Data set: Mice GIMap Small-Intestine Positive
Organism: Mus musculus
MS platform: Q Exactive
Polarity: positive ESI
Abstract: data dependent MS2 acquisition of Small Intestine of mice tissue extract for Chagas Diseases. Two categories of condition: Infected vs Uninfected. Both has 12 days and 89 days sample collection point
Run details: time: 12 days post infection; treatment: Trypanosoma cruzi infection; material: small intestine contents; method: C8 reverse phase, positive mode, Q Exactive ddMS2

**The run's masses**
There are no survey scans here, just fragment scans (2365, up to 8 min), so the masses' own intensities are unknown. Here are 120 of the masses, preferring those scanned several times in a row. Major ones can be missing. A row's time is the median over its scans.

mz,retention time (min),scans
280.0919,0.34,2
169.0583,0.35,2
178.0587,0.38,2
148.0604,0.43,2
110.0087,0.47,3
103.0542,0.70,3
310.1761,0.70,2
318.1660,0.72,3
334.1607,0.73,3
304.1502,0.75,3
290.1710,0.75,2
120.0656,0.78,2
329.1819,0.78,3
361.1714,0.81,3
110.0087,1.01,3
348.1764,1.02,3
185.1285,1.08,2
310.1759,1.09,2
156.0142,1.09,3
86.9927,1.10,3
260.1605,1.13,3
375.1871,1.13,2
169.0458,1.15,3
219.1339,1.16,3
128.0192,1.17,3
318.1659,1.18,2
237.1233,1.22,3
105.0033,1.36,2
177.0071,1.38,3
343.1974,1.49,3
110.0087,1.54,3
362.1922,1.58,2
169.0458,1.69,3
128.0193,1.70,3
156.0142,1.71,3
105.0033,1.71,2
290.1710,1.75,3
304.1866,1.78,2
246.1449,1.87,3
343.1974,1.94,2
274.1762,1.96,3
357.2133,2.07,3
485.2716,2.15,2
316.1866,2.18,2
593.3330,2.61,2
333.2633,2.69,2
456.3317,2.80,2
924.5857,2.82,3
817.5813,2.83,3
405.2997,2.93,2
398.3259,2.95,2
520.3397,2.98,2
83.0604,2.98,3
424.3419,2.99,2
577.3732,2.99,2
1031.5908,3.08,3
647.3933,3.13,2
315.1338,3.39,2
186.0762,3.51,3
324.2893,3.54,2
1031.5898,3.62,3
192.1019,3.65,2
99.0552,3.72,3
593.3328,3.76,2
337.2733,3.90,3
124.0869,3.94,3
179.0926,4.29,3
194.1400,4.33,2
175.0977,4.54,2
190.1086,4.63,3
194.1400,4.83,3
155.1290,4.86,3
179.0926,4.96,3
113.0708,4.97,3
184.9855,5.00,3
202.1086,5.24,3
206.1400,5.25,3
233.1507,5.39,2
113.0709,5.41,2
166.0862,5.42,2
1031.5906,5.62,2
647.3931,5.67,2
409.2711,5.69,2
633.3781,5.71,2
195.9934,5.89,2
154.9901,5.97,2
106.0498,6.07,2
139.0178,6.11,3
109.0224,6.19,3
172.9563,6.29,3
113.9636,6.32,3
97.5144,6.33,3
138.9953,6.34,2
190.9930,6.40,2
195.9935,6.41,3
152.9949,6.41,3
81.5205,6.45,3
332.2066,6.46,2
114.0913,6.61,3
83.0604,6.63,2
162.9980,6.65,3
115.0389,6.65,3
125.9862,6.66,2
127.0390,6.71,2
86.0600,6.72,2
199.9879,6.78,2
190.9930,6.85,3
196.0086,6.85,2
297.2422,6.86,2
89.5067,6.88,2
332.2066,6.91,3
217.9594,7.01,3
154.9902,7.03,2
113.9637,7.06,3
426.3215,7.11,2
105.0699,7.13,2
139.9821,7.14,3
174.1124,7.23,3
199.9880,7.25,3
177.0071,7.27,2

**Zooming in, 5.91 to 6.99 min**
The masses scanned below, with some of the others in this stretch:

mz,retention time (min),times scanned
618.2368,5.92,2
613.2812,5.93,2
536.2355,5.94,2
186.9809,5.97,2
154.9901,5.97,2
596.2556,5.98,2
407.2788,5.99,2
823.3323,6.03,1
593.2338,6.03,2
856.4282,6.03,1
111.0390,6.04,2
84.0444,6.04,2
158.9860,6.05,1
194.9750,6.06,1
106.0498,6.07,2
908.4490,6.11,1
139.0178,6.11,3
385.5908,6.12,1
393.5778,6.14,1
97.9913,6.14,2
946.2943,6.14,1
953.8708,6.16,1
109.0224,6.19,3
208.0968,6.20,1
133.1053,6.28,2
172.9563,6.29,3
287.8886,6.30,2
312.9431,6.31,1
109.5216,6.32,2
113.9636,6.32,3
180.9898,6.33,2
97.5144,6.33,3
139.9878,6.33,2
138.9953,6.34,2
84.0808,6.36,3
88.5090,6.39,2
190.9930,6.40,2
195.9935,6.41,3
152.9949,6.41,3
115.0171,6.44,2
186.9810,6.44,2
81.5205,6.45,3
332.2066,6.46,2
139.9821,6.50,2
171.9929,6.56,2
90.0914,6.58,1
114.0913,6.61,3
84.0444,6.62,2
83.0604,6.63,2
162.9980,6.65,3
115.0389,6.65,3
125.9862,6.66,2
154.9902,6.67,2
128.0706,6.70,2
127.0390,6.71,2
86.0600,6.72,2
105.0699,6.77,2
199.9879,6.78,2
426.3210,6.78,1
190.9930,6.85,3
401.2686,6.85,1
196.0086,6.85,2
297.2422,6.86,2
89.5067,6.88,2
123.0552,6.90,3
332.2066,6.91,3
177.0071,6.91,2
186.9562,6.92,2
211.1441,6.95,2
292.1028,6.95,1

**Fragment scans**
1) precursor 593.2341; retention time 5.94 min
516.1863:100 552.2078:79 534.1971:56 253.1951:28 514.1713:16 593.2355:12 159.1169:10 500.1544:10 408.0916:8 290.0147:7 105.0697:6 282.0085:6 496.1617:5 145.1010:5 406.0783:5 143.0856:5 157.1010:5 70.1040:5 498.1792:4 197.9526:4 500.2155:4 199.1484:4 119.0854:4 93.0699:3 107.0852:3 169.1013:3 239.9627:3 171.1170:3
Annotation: Tentative formulas, best first: C28H37N2O12+ 0.79. Top candidate: [M+H]+ of C28H36N2O12. If C28H37N2O12+: peaks explained: 552.2078 C26H34NO12+, 534.1971 C26H32NO11+, 516.1863 C26H30NO10+, 514.1713 C26H28NO10+, 500.1544 C25H26NO10+, 496.1617 C26H26NO9+, 408.0916 C18H18NO10+, 406.0783 C18H16NO10+, 290.0147 C9H8NO10+, 282.0085 C7H8NO11+, 253.1951 C19H25+, 159.1169 C12H15+, 157.1010 C12H13+, 145.1010 C11H13+, 143.0856 C11H11+, 105.0697 C8H9+.

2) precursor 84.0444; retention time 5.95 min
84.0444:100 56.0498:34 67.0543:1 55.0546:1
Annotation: Likely formula C4H5NO ([M+H]+, ion C4H6NO+).
Peak assignments:
  m/z 56.0498 C3H6N+ loss of CO
  m/z 84.0444 C4H6NO+ (precursor)

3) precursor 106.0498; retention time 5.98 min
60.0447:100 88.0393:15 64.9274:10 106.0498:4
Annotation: Likely formula C3H7NO3 ([M+H]+, ion C3H8NO3+). Class: Carboxylic acids and derivatives.
Possible structures for C3H7NO3 [M+H]+ (probability):
  SERINE, NC(CO)C(=O)O 0.50
  other 0.50
Peak assignments:
  m/z 60.0447 C2H6NO+ loss of CH2O2
  m/z 88.0393 C3H6NO2+ loss of H2O
  m/z 106.0498 C3H8NO3+ (precursor)

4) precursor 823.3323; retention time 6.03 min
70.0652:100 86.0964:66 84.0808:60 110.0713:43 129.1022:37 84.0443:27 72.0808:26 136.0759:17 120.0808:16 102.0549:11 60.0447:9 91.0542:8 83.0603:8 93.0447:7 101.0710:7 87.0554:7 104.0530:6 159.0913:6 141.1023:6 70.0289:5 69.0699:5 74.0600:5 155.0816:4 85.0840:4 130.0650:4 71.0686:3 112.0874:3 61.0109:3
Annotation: Small ions: 159.0913 C10H11N2+, 141.1023 C7H13N2O+, 136.0759 C8H10NO+, 129.1022 C6H13N2O+, 120.0808 C8H10N+, 110.0713 C5H8N3+, 102.0549 C4H8NO2+, 101.0710 C4H9N2O+, 93.0447 C5H5N2+, 91.0542 C7H7+, 87.0554 C3H7N2O+, 86.0964 C5H12N+, 84.0808 C5H10N+, 84.0443 C4H6NO+, 83.0603 C4H7N2+, 72.0808 C4H10N+, 70.0652 C4H8N+, 60.0447 C2H6NO+.

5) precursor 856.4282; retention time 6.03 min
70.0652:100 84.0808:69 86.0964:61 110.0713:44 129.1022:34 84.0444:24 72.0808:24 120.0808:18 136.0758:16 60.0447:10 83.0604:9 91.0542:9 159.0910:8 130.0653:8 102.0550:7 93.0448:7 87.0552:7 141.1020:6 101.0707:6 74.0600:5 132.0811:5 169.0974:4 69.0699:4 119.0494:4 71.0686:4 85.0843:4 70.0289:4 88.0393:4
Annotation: Small ions: 141.1020 C7H13N2O+, 136.0758 C8H10NO+, 130.0653 C9H8N+, 129.1022 C6H13N2O+, 120.0808 C8H10N+, 110.0713 C5H8N3+, 102.0550 C4H8NO2+, 101.0707 C4H9N2O+, 93.0448 C5H5N2+, 91.0542 C7H7+, 87.0552 C3H7N2O+, 86.0964 C5H12N+, 84.0808 C5H10N+, 84.0444 C4H6NO+, 83.0604 C4H7N2+, 72.0808 C4H10N+, 70.0652 C4H8N+, 60.0447 C2H6NO+.

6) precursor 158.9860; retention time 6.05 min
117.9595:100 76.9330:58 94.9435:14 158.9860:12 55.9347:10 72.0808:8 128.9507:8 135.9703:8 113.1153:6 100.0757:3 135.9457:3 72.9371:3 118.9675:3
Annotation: Probably not a sample metabolite as such: chromium adduct ion, CrC3H6N3Na+.

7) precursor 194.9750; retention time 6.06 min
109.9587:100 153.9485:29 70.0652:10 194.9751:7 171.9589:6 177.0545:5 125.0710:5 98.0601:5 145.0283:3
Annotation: Likely inorganic or metal-containing ion. A better scan would help confirm this.

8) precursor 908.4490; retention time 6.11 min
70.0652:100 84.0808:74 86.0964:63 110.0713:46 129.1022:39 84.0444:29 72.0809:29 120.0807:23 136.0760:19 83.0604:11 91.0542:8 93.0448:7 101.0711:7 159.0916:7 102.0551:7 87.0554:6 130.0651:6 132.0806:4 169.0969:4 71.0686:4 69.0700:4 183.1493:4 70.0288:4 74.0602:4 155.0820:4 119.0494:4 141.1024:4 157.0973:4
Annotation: Small ions: 159.0916 C10H11N2+, 136.0760 C8H10NO+, 130.0651 C9H8N+, 129.1022 C6H13N2O+, 120.0807 C8H10N+, 110.0713 C5H8N3+, 102.0551 C4H8NO2+, 101.0711 C4H9N2O+, 93.0448 C5H5N2+, 91.0542 C7H7+, 87.0554 C3H7N2O+, 86.0964 C5H12N+, 84.0808 C5H10N+, 84.0444 C4H6NO+, 83.0604 C4H7N2+, 72.0809 C4H10N+, 70.0652 C4H8N+.

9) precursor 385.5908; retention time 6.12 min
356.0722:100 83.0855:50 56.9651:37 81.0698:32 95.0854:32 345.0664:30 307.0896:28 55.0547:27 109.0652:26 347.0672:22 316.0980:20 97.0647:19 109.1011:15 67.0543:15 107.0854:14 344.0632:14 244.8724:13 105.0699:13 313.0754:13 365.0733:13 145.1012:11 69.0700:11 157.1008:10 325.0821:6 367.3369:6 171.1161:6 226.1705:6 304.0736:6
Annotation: Small ions: 157.1008 C12H13+, 145.1012 C11H13+, 109.1011 C8H13+, 109.0652 C7H9O+, 107.0854 C8H11+, 105.0699 C8H9+, 97.0647 C6H9O+, 95.0854 C7H11+, 83.0855 C6H11+, 81.0698 C6H9+, 69.0700 C5H9+, 67.0543 C5H7+, 55.0547 C4H7+.

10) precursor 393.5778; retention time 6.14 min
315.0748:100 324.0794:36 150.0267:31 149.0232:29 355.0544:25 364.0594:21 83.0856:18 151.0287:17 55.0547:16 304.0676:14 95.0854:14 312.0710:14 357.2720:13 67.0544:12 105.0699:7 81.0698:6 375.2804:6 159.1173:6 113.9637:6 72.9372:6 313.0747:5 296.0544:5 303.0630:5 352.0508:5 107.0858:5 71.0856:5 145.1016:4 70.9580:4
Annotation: Small ions: 159.1173 C12H15+, 105.0699 C8H9+, 95.0854 C7H11+, 83.0856 C6H11+, 81.0698 C6H9+, 67.0544 C5H7+, 55.0547 C4H7+.

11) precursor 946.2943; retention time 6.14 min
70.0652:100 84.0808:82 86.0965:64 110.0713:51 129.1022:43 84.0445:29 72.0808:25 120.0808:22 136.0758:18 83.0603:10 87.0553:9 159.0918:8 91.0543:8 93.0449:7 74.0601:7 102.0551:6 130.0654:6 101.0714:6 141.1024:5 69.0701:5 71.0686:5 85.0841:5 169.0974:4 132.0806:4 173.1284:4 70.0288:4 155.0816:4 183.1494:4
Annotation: Small ions: 159.0918 C10H11N2+, 141.1024 C7H13N2O+, 136.0758 C8H10NO+, 130.0654 C9H8N+, 129.1022 C6H13N2O+, 120.0808 C8H10N+, 110.0713 C5H8N3+, 102.0551 C4H8NO2+, 101.0714 C4H9N2O+, 93.0449 C5H5N2+, 91.0543 C7H7+, 87.0553 C3H7N2O+, 86.0965 C5H12N+, 84.0808 C5H10N+, 84.0445 C4H6NO+, 83.0603 C4H7N2+, 74.0601 C3H8NO+, 72.0808 C4H10N+, 70.0652 C4H8N+, 69.0701 C5H9+.

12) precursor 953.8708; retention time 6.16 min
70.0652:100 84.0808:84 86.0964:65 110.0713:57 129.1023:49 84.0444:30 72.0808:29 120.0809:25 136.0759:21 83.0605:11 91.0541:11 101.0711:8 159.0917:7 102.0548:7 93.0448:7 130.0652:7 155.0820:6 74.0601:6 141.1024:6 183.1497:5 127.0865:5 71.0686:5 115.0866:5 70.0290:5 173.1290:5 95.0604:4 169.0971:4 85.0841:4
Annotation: Small ions: 159.0917 C10H11N2+, 155.0820 C7H11N2O2+, 141.1024 C7H13N2O+, 136.0759 C8H10NO+, 130.0652 C9H8N+, 129.1023 C6H13N2O+, 127.0865 C6H11N2O+, 120.0809 C8H10N+, 110.0713 C5H8N3+, 102.0548 C4H8NO2+, 101.0711 C4H9N2O+, 93.0448 C5H5N2+, 91.0541 C7H7+, 86.0964 C5H12N+, 84.0808 C5H10N+, 84.0444 C4H6NO+, 83.0605 C4H7N2+, 74.0601 C3H8NO+, 72.0808 C4H10N+, 70.0652 C4H8N+.

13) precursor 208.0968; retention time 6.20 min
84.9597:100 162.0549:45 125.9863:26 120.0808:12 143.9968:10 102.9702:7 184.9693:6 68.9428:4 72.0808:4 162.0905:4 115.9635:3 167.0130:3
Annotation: Ion formula probably C11H14NO3+. Much of the strong signal is not assigned to this ion.

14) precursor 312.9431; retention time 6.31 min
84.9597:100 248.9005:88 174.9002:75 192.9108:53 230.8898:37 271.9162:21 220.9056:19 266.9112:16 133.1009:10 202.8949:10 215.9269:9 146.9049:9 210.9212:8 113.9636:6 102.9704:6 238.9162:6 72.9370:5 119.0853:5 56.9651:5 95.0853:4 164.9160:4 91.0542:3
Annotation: Likely inorganic or metal-containing ion.

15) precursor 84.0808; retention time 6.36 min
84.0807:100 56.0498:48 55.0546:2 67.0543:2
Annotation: The ion is C5H10N+.
Possible structures (probability):
  Prolinol, OCC1CCCN1 as [M+H-H2O]+ 0.15
  piperidin-3-ol, OC1CCCNC1 as [M+H-H2O]+ 0.10
  Tetrahydropyridine, C1=CNCCC1 as [M+H]+ 0.05
  other 0.70
Peak assignments:
  m/z 55.0546 C4H7+ loss of CH3N
  m/z 56.0498 C3H6N+ loss of C2H4
  m/z 67.0543 C5H7+ loss of NH3
  m/z 84.0807 C5H10N+ (precursor)

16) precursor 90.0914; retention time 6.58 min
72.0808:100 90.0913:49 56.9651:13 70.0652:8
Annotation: Likely formula C4H11NO ([M+H]+, ion C4H12NO+). Class: Organonitrogen compounds.
Possible structures for C4H11NO [M+H]+ (probability):
  Dimethylethanolamine, CN(C)CCO 0.50
  other 0.50
Peak assignments:
  m/z 72.0808 C4H10N+ loss of H2O
  m/z 90.0913 C4H12NO+ (precursor)

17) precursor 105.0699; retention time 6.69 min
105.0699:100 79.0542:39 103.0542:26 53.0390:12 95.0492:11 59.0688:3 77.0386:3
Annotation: The ion is C8H9+.
Peak assignments:
  m/z 53.0390 C4H5+ loss of C4H4
  m/z 77.0386 C6H5+ loss of C2H4
  m/z 79.0542 C6H7+ loss of C2H2
  m/z 105.0699 C8H9+ (precursor)

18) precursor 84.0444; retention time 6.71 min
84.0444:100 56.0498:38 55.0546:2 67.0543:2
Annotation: The ion is C4H6NO+. May be an in-source fragment.
Peak assignments:
  m/z 56.0498 C3H6N+ loss of CO
  m/z 84.0444 C4H6NO+ (precursor)

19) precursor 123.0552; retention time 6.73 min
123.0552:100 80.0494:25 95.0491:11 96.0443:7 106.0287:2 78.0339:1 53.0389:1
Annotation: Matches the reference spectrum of Nicotinamide. Formula C6H6N2O, ion [M+H]+, structure NC(=O)c1cccnc1. The spectrum does not separate it from Isonicotinamide (NC(=O)c1ccncc1). Compound class: Organoheterocyclic compounds > Pyridines and derivatives.
Peak assignments:
  m/z 53.0389 C4H5+ loss of C2H2N2O
  m/z 78.0339 C5H4N+ loss of CH3NO
  m/z 80.0494 C5H6N+ loss of HNCO
  m/z 96.0443 C5H6NO+ loss of HCN
  m/z 106.0287 C6H4NO+ loss of NH3
  m/z 123.0552 C6H7N2O+ (precursor)

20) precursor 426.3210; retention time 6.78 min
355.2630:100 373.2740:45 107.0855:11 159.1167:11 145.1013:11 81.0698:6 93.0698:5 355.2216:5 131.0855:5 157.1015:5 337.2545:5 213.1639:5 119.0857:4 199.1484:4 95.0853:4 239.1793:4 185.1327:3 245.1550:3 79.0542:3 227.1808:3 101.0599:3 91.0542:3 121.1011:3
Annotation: C24H40O5, seen as [M+NH4]+. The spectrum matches cholic acid, C1(O)CC2C(C(O)CC3CC(O)CCC32C)C2CCC(C(C)CCC(=O)O)C12C (MSI level 2).
Peak assignments:
  m/z 79.0542 C6H7+
  m/z 81.0698 C6H9+
  m/z 91.0542 C7H7+
  m/z 93.0698 C7H9+
  m/z 95.0853 C7H11+
  m/z 101.0599 C5H9O2+ (*C(C)CCC(=O)O)
  m/z 107.0855 C8H11+
  m/z 119.0857 C9H11+
  m/z 121.1011 C9H13+
  m/z 131.0855 C10H11+
  m/z 145.1013 C11H13+
  m/z 157.1015 C12H13+
  m/z 159.1167 C12H15+
  m/z 185.1327 C14H17+
  m/z 199.1484 C15H19+
  m/z 213.1639 C16H21+
  m/z 355.2630 C24H35O2+
  m/z 373.2740 C24H37O3+ loss of 2 H2O + NH3

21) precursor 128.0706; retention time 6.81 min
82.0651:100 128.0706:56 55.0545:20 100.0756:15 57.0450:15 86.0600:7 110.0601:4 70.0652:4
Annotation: The ion is C6H10NO2+. Class: Carboxylic acids and derivatives.
Peak assignments:
  m/z 55.0545 C4H7+ loss of C2H3NO2
  m/z 82.0651 C5H8N+ loss of CH2O2
  m/z 86.0600 C4H8NO+ loss of C2H2O
  m/z 100.0756 C5H10NO+ loss of CO
  m/z 110.0601 C6H8NO+ loss of H2O
  m/z 128.0706 C6H10NO2+ (precursor)

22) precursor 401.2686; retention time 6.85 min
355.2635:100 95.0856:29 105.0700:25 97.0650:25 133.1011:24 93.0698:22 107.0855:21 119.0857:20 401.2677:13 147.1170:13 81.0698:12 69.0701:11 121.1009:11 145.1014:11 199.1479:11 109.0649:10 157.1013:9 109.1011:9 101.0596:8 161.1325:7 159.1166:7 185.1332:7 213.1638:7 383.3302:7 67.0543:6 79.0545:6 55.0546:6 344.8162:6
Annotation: Likely formula C25H36O4 ([M+H]+, ion C25H37O4+). Class: Steroids and steroid derivatives.
Possible structures (probability):
  CC(CCC(=O)O)C1CCC2C3CCC4CC(=O)C(C=O)=CC4(C)C3CCC12C as [M+H]+ 0.18
  CC(CCC(=O)O)C1CCC2C3C(C=O)CC4=CC(=O)CCC4(C)C3CCC12C as [M+H]+ (in silico) 0.07
  CC(CCC(=O)O)C1CCC2C3CCC4CC(OC=O)CCC4(C)C3C(=O)CC12C as [M+H-H2O]+ 0.04
  other 0.71
Peak assignments:
  m/z 55.0546 C4H7+
  m/z 67.0543 C5H7+
  m/z 69.0701 C5H9+
  m/z 79.0545 C6H7+
  m/z 81.0698 C6H9+
  m/z 93.0698 C7H9+
  m/z 95.0856 C7H11+
  m/z 97.0650 C6H9O+
  m/z 101.0596 C5H9O2+
  m/z 105.0700 C8H9+
  m/z 107.0855 C8H11+
  m/z 109.0649 C7H9O+
  m/z 109.1011 C8H13+
  m/z 119.0857 C9H11+
  m/z 121.1009 C9H13+
  m/z 133.1011 C10H13+
  m/z 145.1014 C11H13+
  m/z 147.1170 C11H15+
  m/z 157.1013 C12H13+
  m/z 159.1166 C12H15+
  m/z 161.1325 C12H17+
  m/z 185.1332 C14H17+
  m/z 199.1479 C15H19+
  m/z 213.1638 C16H21+ loss of C9H16O4
  m/z 355.2635 C24H35O2+ loss of CH2O2
  m/z 401.2677 C25H37O4+ (precursor)

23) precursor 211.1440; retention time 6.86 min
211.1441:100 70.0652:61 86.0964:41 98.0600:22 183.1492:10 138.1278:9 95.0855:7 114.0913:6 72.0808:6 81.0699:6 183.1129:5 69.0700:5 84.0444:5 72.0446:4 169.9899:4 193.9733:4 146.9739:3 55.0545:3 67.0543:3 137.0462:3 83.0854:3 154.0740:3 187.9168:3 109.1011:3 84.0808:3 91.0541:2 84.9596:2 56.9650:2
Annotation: Level 3: C11H18N2O2 | [M+H]+ | Cyclo(proline-leucine) or isomer | CC(C)CC1NC(=O)C2CCCN2C1=O.
Peak assignments:
  m/z 70.0652 C4H8N+ loss of C7H11NO2
  m/z 72.0446 C3H6NO+ loss of C8H13NO
  m/z 86.0964 C5H12N+ loss of C6H7NO2
  m/z 98.0600 C5H8NO+ loss of C6H11NO
  m/z 114.0913 C6H12NO+ loss of C5H7NO
  m/z 138.1278 C9H16N+ loss of C2H3NO2
  m/z 183.1492 C10H19N2O+ loss of CO
  m/z 211.1441 C11H19N2O2+ (precursor)

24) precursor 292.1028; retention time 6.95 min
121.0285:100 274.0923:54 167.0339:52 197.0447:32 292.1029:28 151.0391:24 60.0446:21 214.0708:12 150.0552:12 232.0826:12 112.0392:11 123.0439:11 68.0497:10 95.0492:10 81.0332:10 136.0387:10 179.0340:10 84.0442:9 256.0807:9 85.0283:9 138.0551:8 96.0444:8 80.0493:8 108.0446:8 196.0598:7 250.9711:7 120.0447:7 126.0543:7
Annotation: The ion is C11H18NO8+. Class: Organooxygen compounds.
Peak assignments:
  m/z 60.0446 C2H6NO+
  m/z 68.0497 C4H6N+
  m/z 80.0493 C5H6N+
  m/z 81.0332 C5H5O+
  m/z 84.0442 C4H6NO+
  m/z 85.0283 C4H5O2+
  m/z 95.0492 C6H7O+ loss of C5H11NO7
  m/z 96.0444 C5H6NO+ loss of C6H12O7
  m/z 108.0446 C6H6NO+ loss of C5H12O7
  m/z 112.0392 C5H6NO2+ loss of C6H12O6
  m/z 120.0447 C7H6NO+
  m/z 121.0285 C7H5O2+
  m/z 123.0439 C7H7O2+ loss of C4H11NO6
  m/z 126.0543 C6H8NO2+ loss of C5H10O6
  m/z 136.0387 C7H6NO2+
  m/z 138.0551 C7H8NO2+ loss of C4H10O6
  m/z 150.0552 C8H8NO2+
  m/z 151.0391 C8H7O3+
  m/z 167.0339 C8H7O4+
  m/z 179.0340 C9H7O4+
  m/z 196.0598 C9H10NO4+
  m/z 197.0447 C9H9O5+
  m/z 214.0708 C9H12NO5+ loss of C2H6O3
  m/z 232.0826 C9H14NO6+ loss of C2H4O2
  m/z 256.0807 C11H14NO6+ loss of 2 H2O
  m/z 274.0923 C11H16NO7+ loss of H2O
  m/z 292.1029 C11H18NO8+ (precursor)

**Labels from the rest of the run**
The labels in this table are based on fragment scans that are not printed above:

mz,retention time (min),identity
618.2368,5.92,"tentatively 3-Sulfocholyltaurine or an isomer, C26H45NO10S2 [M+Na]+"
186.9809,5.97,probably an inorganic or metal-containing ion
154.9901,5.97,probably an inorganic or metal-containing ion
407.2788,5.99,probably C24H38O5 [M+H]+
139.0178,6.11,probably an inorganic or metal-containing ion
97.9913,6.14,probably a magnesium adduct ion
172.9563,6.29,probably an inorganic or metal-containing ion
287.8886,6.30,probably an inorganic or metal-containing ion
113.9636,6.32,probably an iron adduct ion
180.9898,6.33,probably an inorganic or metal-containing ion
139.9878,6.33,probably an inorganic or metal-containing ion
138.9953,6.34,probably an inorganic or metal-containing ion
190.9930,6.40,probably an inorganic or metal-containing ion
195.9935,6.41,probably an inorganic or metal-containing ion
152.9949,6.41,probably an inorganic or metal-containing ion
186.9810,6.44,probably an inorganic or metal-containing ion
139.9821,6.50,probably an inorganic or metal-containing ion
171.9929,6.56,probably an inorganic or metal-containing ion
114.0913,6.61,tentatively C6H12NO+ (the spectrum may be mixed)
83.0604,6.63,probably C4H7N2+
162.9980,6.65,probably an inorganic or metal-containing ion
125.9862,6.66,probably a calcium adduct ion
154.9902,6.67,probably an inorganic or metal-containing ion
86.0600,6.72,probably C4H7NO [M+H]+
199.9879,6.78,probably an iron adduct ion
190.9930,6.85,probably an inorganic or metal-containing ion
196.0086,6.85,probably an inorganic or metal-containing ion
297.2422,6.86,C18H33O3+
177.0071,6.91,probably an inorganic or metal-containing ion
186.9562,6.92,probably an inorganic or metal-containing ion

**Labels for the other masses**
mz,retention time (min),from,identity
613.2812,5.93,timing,probably [M+NH4]+ of the molecule that gives 618.2368 (tentatively 3-Sulfocholyltaurine or an isomer)
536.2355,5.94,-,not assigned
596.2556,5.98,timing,probably [M+H]+ of the molecule that gives 618.2368 (tentatively 3-Sulfocholyltaurine or an isomer)
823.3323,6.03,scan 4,not assigned
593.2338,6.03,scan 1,not assigned
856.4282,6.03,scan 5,not assigned
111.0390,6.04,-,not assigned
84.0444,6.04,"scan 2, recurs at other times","probably C4H5NO [M+H]+ (perhaps background, or a peak's tail)"
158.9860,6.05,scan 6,probably a chromium adduct ion
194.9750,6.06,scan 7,probably an inorganic or metal-containing ion
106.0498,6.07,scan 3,probably C3H7NO3 [M+H]+
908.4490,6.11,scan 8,not assigned
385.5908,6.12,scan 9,not assigned
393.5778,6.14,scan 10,not assigned
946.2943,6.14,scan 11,not assigned
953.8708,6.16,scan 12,not assigned
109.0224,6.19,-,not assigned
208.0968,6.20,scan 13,tentatively C11H14NO3+ (the spectrum may be mixed)
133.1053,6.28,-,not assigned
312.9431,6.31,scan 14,probably an inorganic or metal-containing ion
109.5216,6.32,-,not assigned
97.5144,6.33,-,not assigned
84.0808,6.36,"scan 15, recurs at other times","C5H10N+ (perhaps background, or a peak's tail)"
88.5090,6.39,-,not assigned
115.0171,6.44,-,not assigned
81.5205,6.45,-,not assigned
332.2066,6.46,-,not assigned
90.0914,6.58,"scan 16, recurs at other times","probably C4H11NO [M+H]+ (perhaps background, or a peak's tail)"
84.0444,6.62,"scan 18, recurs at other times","C4H6NO+ (perhaps background, or a peak's tail)"
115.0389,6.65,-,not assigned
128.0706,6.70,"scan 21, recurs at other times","C6H10NO2+ (perhaps background, or a peak's tail)"
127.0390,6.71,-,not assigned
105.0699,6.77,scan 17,C8H9+
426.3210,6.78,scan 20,"putatively cholic acid, C24H40O5 [M+NH4]+"
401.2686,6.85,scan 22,probably C25H36O4 [M+H]+
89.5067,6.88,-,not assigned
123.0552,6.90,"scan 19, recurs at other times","putatively Nicotinamide or an isomer, C6H6N2O [M+H]+ (perhaps background, or a peak's tail)"
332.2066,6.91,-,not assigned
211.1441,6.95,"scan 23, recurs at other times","tentatively Cyclo(proline-leucine) or an isomer, C11H18N2O2 [M+H]+ (perhaps background, or a peak's tail)"
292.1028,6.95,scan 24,C11H18NO8+

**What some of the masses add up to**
- At 5.92 min, 3 masses probably come from one molecule, tentatively 3-Sulfocholyltaurine or an isomer (C26H45NO10S2): 618.2368 [M+Na]+, 596.2556 [M+H]+ and 613.2812 [M+NH4]+.